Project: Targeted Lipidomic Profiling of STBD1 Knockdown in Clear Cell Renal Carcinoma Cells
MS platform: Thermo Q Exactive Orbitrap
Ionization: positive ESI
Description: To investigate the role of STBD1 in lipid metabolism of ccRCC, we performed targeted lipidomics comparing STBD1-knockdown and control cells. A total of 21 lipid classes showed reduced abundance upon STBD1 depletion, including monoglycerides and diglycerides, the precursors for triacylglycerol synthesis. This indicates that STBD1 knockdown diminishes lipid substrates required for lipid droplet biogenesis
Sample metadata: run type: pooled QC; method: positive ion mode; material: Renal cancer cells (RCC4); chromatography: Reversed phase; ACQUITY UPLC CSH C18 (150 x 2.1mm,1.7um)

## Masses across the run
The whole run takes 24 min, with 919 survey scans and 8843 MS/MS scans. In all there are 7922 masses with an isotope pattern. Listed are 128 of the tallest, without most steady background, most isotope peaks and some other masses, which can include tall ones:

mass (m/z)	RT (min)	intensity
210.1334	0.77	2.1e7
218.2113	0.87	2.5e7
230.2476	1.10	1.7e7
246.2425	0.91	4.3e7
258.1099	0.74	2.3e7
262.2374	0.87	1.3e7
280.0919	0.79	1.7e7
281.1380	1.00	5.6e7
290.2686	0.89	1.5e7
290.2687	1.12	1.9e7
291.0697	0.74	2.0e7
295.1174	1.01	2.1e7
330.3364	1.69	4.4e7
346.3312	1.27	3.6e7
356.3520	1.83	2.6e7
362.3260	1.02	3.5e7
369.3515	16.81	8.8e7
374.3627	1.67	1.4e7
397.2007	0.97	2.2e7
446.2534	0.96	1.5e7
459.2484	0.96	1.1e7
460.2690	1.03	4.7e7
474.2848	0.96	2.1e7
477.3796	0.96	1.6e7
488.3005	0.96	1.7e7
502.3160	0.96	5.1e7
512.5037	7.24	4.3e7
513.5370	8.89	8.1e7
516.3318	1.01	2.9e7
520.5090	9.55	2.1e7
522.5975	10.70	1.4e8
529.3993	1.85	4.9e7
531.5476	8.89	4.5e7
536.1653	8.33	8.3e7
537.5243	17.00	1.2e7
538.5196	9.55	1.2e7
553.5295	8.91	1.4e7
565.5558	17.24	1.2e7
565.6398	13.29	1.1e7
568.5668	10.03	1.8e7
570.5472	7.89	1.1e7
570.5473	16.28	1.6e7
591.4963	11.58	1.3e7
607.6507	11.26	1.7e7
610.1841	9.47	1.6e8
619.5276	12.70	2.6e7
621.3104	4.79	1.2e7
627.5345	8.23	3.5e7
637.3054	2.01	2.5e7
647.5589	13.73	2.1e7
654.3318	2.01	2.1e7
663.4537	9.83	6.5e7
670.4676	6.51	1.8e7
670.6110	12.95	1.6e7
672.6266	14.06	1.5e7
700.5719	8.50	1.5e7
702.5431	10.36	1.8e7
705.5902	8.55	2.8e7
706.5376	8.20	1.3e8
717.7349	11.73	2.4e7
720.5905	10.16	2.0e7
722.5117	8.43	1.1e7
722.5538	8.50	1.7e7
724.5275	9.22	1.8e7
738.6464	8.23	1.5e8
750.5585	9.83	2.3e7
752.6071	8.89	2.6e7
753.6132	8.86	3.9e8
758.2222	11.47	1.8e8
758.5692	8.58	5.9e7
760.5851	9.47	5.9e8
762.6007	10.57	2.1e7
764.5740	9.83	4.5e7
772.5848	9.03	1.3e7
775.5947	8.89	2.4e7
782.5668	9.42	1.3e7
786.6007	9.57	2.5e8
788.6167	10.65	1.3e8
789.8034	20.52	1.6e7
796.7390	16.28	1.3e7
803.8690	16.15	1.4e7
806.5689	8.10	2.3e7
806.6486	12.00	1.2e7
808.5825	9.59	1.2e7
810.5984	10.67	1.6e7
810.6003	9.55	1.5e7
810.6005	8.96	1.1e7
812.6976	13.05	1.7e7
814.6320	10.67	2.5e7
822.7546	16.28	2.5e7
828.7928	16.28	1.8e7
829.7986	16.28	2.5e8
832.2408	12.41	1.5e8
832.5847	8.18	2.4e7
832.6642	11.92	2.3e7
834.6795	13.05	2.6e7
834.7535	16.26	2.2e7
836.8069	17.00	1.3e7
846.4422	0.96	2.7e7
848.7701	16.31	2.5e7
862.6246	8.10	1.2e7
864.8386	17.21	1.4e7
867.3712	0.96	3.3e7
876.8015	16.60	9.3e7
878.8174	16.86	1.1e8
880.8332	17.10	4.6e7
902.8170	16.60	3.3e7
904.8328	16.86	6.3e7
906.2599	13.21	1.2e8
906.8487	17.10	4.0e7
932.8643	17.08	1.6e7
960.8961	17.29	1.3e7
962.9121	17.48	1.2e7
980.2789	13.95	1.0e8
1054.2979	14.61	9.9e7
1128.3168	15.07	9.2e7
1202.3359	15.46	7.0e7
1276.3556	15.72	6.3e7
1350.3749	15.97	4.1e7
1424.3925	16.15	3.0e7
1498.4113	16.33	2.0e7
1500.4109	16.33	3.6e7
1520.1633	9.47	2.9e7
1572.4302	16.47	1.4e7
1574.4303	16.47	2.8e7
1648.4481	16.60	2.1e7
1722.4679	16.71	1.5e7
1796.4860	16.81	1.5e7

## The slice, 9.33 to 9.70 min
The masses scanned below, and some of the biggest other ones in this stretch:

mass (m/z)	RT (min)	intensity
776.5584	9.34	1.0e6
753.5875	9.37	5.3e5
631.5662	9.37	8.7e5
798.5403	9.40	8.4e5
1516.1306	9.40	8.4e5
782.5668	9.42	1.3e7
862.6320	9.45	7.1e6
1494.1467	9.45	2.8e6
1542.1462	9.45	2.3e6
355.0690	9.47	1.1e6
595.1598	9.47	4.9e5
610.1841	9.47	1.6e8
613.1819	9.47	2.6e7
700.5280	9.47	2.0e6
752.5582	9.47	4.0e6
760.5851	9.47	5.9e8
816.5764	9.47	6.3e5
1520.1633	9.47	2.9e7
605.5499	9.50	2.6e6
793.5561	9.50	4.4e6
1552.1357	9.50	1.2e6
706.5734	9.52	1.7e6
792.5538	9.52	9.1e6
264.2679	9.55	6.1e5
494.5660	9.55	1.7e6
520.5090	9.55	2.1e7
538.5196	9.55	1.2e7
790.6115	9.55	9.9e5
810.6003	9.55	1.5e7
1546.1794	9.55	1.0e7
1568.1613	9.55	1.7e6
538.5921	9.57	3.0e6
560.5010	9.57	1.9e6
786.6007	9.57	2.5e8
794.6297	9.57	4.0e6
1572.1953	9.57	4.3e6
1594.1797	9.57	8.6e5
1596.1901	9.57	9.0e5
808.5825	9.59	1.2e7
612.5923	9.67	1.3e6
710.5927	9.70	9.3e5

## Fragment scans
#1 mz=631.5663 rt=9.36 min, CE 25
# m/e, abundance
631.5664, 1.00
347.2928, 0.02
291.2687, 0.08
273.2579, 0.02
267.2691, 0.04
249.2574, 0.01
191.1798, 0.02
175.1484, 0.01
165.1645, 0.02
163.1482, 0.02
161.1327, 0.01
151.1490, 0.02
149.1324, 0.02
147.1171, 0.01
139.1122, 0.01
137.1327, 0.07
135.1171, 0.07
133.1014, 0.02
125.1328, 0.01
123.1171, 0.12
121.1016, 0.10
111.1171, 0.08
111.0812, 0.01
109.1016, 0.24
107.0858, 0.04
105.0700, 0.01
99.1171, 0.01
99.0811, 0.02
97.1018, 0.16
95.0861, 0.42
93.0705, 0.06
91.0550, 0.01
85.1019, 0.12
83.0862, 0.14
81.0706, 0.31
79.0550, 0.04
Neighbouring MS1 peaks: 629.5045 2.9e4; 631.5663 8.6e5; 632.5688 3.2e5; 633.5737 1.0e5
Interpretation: C41H75O4+; most likely C41H76O5 as [M+H-H2O]+. No structure assigned. Estimated probability 0.93.
Fragment ions:
  m/z 79.0550 C6H7+
  m/z 81.0706 C6H9+
  m/z 83.0862 C6H11+
  m/z 85.1019 C6H13+
  m/z 93.0705 C7H9+
  m/z 95.0861 C7H11+
  m/z 97.1018 C7H13+
  m/z 99.0811 C6H11O+
  m/z 107.0858 C8H11+
  m/z 109.1016 C8H13+
  m/z 111.1171 C8H15+
  m/z 121.1016 C9H13+
  m/z 123.1171 C9H15+
  m/z 135.1171 C10H15+
  m/z 137.1327 C10H17+
  m/z 149.1324 C11H17+
  m/z 151.1490 C11H19+
  m/z 163.1482 C12H19+
  m/z 165.1645 C12H21+
  m/z 191.1798 C14H23+
  m/z 267.2691 C18H35O+
  m/z 273.2579 C20H33+
  m/z 291.2687 C20H35O+
  m/z 631.5664 precursor

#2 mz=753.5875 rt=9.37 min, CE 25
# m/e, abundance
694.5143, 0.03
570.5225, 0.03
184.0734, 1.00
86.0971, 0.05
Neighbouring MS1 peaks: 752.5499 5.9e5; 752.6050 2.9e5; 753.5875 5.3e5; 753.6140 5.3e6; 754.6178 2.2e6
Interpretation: Composition C41H83N2NaO6P+; not identified further. Estimated probability 0.98. Class: Sphingolipids. This ion alone may not settle the call.
Fragment ions:
  m/z 86.0971 C5H12N+

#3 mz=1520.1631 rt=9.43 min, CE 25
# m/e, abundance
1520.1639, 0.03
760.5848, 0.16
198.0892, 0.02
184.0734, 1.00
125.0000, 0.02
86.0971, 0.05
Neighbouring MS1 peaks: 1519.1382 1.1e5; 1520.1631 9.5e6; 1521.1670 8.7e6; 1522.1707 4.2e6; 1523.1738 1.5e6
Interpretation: Likely the lipid PC 34:1 (C42H82NO8P, [2M+H]+). This ion alone may not settle the call. Estimated probability 0.87.
Fragment ions:
  m/z 86.0971 C5H12N+
  m/z 184.0734 C5H15NO4P+
  m/z 1520.1639 precursor

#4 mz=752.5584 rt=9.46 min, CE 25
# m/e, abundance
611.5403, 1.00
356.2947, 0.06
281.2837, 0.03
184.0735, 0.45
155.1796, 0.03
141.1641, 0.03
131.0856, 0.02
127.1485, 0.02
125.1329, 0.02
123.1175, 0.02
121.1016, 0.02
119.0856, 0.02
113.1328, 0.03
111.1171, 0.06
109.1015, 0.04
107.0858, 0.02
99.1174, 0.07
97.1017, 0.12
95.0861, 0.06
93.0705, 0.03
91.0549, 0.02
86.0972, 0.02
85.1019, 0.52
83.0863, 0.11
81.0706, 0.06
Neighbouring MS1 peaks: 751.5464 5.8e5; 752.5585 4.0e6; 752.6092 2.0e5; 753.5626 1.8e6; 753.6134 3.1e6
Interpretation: Composition C43H79NO7P+; not identified further. Estimated probability 0.99. Class: Glycerophospholipids.
Fragment ions:
  m/z 81.0706 C6H9+
  m/z 83.0863 C6H11+
  m/z 85.1019 C6H13+
  m/z 95.0861 C7H11+
  m/z 97.1017 C7H13+
  m/z 99.1174 C7H15+
  m/z 109.1015 C8H13+
  m/z 111.1171 C8H15+
  m/z 184.0735 C5H15NO4P+

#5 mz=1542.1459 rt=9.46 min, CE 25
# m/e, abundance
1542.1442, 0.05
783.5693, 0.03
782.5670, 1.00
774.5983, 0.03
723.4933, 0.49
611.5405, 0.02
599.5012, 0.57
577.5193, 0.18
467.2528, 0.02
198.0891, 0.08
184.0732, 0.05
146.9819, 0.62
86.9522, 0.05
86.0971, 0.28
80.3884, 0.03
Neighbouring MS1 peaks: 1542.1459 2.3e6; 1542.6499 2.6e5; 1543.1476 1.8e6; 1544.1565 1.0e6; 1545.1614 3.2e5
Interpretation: Appears at about the same time as scan 3, and the two masses fit one molecule, C42H82NO8P, as [2M+H]+ there and [2M+Na]+ here. The ion is then C84H164N2NaO16P2+.

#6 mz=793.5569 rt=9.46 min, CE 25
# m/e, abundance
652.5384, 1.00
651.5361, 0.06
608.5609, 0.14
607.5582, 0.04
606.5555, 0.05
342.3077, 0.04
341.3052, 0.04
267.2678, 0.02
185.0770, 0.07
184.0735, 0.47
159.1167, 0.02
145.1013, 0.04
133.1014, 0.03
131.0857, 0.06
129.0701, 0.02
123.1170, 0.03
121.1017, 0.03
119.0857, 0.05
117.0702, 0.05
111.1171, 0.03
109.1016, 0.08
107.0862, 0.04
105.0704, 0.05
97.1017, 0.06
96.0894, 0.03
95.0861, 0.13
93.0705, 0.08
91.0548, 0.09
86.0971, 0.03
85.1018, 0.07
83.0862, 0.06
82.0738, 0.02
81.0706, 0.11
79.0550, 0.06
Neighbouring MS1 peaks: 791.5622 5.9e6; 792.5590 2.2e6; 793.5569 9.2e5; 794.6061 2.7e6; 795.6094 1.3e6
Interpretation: Composition C45H79NO8P+; not identified further. Estimated probability 0.98. Class: Glycerophospholipids. What was isolated is the M+1 isotope of that ion.

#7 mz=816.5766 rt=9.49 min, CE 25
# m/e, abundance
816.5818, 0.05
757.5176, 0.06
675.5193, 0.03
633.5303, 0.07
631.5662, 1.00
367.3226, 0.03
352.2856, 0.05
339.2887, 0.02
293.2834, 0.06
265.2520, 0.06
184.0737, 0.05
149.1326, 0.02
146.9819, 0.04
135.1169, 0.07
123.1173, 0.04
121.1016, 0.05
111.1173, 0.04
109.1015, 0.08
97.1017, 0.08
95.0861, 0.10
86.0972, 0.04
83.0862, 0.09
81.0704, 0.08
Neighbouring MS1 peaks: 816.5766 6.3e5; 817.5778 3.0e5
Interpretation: Composition C44H83NO10P+; not identified further.

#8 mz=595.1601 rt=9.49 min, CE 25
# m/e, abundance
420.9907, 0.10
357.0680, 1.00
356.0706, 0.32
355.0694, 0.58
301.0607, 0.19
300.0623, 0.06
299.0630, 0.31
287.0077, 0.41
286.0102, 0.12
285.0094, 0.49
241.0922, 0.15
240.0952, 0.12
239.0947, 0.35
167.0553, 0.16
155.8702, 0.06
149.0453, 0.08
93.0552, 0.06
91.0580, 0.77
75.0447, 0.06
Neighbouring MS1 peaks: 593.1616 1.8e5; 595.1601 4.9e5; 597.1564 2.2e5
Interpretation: By mass alone: 149.0453 C5H9O5+, 93.0552 C3H9O3+, 75.0447 C3H7O2+.

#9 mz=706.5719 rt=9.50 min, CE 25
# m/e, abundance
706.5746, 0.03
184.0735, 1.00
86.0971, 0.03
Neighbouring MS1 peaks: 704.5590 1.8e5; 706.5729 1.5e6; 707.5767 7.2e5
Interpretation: C39H81NO7P+; most likely C39H80NO7P as [M+H]+. No structure assigned. Estimated probability 0.89. Class: Glycerophospholipids.
Fragment ions:
  m/z 184.0735 C5H15NO4P+
  m/z 706.5746 precursor

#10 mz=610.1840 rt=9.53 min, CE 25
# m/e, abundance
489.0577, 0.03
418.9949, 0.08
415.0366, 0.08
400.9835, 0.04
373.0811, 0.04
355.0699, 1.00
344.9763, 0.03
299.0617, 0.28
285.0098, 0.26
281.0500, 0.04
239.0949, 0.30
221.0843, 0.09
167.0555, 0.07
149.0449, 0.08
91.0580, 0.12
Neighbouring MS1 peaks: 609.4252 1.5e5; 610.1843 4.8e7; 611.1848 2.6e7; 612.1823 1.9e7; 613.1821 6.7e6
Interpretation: Reads as siloxane background ion. Estimated probability 0.95.

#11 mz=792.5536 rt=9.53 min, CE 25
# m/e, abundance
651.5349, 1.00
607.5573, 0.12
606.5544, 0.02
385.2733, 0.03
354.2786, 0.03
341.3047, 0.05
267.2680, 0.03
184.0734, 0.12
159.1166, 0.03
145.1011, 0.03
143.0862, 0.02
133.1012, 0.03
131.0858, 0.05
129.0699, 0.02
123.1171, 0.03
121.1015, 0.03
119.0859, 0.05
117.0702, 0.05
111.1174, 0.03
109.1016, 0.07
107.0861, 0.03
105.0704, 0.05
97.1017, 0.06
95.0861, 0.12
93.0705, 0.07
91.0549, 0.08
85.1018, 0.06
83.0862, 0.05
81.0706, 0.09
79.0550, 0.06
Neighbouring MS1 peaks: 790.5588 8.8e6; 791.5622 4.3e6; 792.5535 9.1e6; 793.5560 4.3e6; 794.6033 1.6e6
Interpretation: Composition C45H79NO8P+; not identified further.

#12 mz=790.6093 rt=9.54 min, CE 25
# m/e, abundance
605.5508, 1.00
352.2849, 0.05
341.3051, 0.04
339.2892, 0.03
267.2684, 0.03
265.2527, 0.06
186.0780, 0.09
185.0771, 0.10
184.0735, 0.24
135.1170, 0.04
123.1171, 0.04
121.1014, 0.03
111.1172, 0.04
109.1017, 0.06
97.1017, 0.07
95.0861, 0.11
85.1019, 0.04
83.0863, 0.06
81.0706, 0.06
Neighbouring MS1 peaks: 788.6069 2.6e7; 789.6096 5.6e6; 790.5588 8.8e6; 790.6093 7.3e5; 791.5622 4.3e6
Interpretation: By mass alone: 109.1017 C8H13+, 97.1017 C7H13+, 95.0861 C7H11+, 83.0863 C6H11+, 81.0706 C6H9+. The spectrum may be mixed.

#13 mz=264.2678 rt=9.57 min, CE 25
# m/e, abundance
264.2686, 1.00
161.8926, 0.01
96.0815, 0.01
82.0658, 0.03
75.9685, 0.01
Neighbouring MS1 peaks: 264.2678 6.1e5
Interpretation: Ion formula probably C18H34N+. Possibly formed in the source. Estimated probability 0.68.
Fragment ions:
  m/z 82.0658 C5H8N+ (loss of C13H26)
  m/z 96.0815 C6H10N+ (loss of C12H24)
  m/z 264.2686 precursor

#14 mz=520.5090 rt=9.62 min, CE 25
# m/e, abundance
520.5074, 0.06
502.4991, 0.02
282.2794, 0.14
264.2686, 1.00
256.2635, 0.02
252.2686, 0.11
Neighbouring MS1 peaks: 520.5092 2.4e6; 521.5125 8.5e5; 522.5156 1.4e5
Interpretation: The fragments point to ceramide: Cer 18:1;O2/16:0, C34H67NO3, [M+H-H2O]+. Double-bond positions are not determined.
Fragment ions:
  m/z 282.2794 C18H36NO+
  m/z 520.5074 precursor

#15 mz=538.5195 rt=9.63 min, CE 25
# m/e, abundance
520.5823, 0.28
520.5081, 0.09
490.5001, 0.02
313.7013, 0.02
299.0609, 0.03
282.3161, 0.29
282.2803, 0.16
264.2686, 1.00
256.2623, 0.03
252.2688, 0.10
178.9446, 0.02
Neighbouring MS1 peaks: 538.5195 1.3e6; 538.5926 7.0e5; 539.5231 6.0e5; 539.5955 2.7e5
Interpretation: Comes out with scan 14, and the two masses fit one molecule, C34H67NO3, as [M+H-H2O]+ there and [M+H]+ here. [M+H]+ of Cer 18:1;O2/16:0, C34H67NO3 (rule-based lipid annotation). Double-bond positions are not determined.
Fragment ions:
  m/z 252.2688 C17H34N+
  m/z 282.2803 C18H36NO+
  m/z 282.3161 C19H40N+

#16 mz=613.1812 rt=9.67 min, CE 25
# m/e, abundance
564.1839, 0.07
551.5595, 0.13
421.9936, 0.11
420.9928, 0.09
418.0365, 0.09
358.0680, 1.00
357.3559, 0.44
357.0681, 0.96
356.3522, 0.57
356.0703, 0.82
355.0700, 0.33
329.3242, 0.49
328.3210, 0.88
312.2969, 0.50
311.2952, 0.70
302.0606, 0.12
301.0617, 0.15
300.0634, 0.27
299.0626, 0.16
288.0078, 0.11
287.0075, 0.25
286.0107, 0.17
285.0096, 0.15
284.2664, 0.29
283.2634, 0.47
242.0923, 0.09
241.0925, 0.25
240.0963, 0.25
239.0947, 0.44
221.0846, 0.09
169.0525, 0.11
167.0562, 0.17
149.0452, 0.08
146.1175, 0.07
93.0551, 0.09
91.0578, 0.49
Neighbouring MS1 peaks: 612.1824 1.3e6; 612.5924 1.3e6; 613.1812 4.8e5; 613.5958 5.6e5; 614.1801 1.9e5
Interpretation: By mass alone: 149.0452 C5H9O5+, 93.0551 C3H9O3+. The spectrum may be mixed.

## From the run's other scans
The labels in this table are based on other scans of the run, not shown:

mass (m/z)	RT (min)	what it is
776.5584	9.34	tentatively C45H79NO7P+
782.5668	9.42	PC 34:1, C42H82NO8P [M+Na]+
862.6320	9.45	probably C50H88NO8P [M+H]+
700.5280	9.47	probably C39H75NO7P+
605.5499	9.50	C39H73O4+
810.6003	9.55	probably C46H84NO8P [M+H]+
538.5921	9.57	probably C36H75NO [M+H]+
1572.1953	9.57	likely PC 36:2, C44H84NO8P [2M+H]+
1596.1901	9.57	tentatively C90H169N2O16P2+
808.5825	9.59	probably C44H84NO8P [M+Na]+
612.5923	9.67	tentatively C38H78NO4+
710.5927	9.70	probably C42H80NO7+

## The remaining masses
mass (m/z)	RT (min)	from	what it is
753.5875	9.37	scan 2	probably C41H83N2NaO6P+
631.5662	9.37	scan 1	probably C41H76O5 [M+H-H2O]+
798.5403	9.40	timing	probably [M+K]+ of the molecule that gives 782.5668 (PC 34:1)
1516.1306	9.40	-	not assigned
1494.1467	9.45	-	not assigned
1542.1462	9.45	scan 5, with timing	probably [2M+Na]+ of the molecule that gives 782.5668 (PC 34:1)
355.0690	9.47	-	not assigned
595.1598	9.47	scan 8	not assigned
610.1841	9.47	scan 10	probably a siloxane background ion
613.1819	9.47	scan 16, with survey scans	probably an isotope peak of 610.1841
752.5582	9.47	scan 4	C43H79NO7P+
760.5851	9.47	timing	probably [M+H]+ of the molecule that gives 782.5668 (PC 34:1)
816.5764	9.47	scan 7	probably C44H83NO10P+
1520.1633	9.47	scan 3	likely PC 34:1, C42H82NO8P [2M+H]+
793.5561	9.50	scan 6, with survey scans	probably an isotope peak of 790.5587
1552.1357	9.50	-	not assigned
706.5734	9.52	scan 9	probably C39H80NO7P [M+H]+
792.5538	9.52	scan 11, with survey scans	probably an isotope peak of 790.5587, and not the ion that its scan alone suggests
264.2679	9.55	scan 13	tentatively C18H34N+
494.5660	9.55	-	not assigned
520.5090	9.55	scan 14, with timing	probably [M+H-H2O]+ of the molecule that gives 538.5196 (Cer 18:1;O2/16:0)
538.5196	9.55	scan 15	Cer 18:1;O2/16:0, C34H67NO3 [M+H]+
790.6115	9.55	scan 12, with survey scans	probably an isotope peak of 786.6007
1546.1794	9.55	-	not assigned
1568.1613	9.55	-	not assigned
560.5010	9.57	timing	probably [M+Na]+ of the molecule that gives 538.5196 (Cer 18:1;O2/16:0)
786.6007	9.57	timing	probably [M+H]+ of the molecule that gives 1572.1953 (likely PC 36:2)
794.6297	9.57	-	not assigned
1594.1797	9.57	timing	probably [2M+Na]+ of the molecule that gives 1572.1953 (likely PC 36:2)

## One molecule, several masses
- At 9.42 min, 4 masses probably come from one molecule, PC 34:1 (C42H82NO8P): 782.5668 [M+Na]+, 760.5851 [M+H]+, 798.5403 [M+K]+ and 1542.1462 [2M+Na]+.
- At 9.55 min, 3 masses probably come from one molecule, Cer 18:1;O2/16:0 (C34H67NO3): 538.5196 [M+H]+, 560.5010 [M+Na]+ and 520.5090 [M+H-H2O]+.
- At 9.57 min, 3 masses probably come from one molecule, likely PC 36:2 (C44H84NO8P): 1572.1953 [2M+H]+, 786.6007 [M+H]+ and 1594.1797 [2M+Na]+.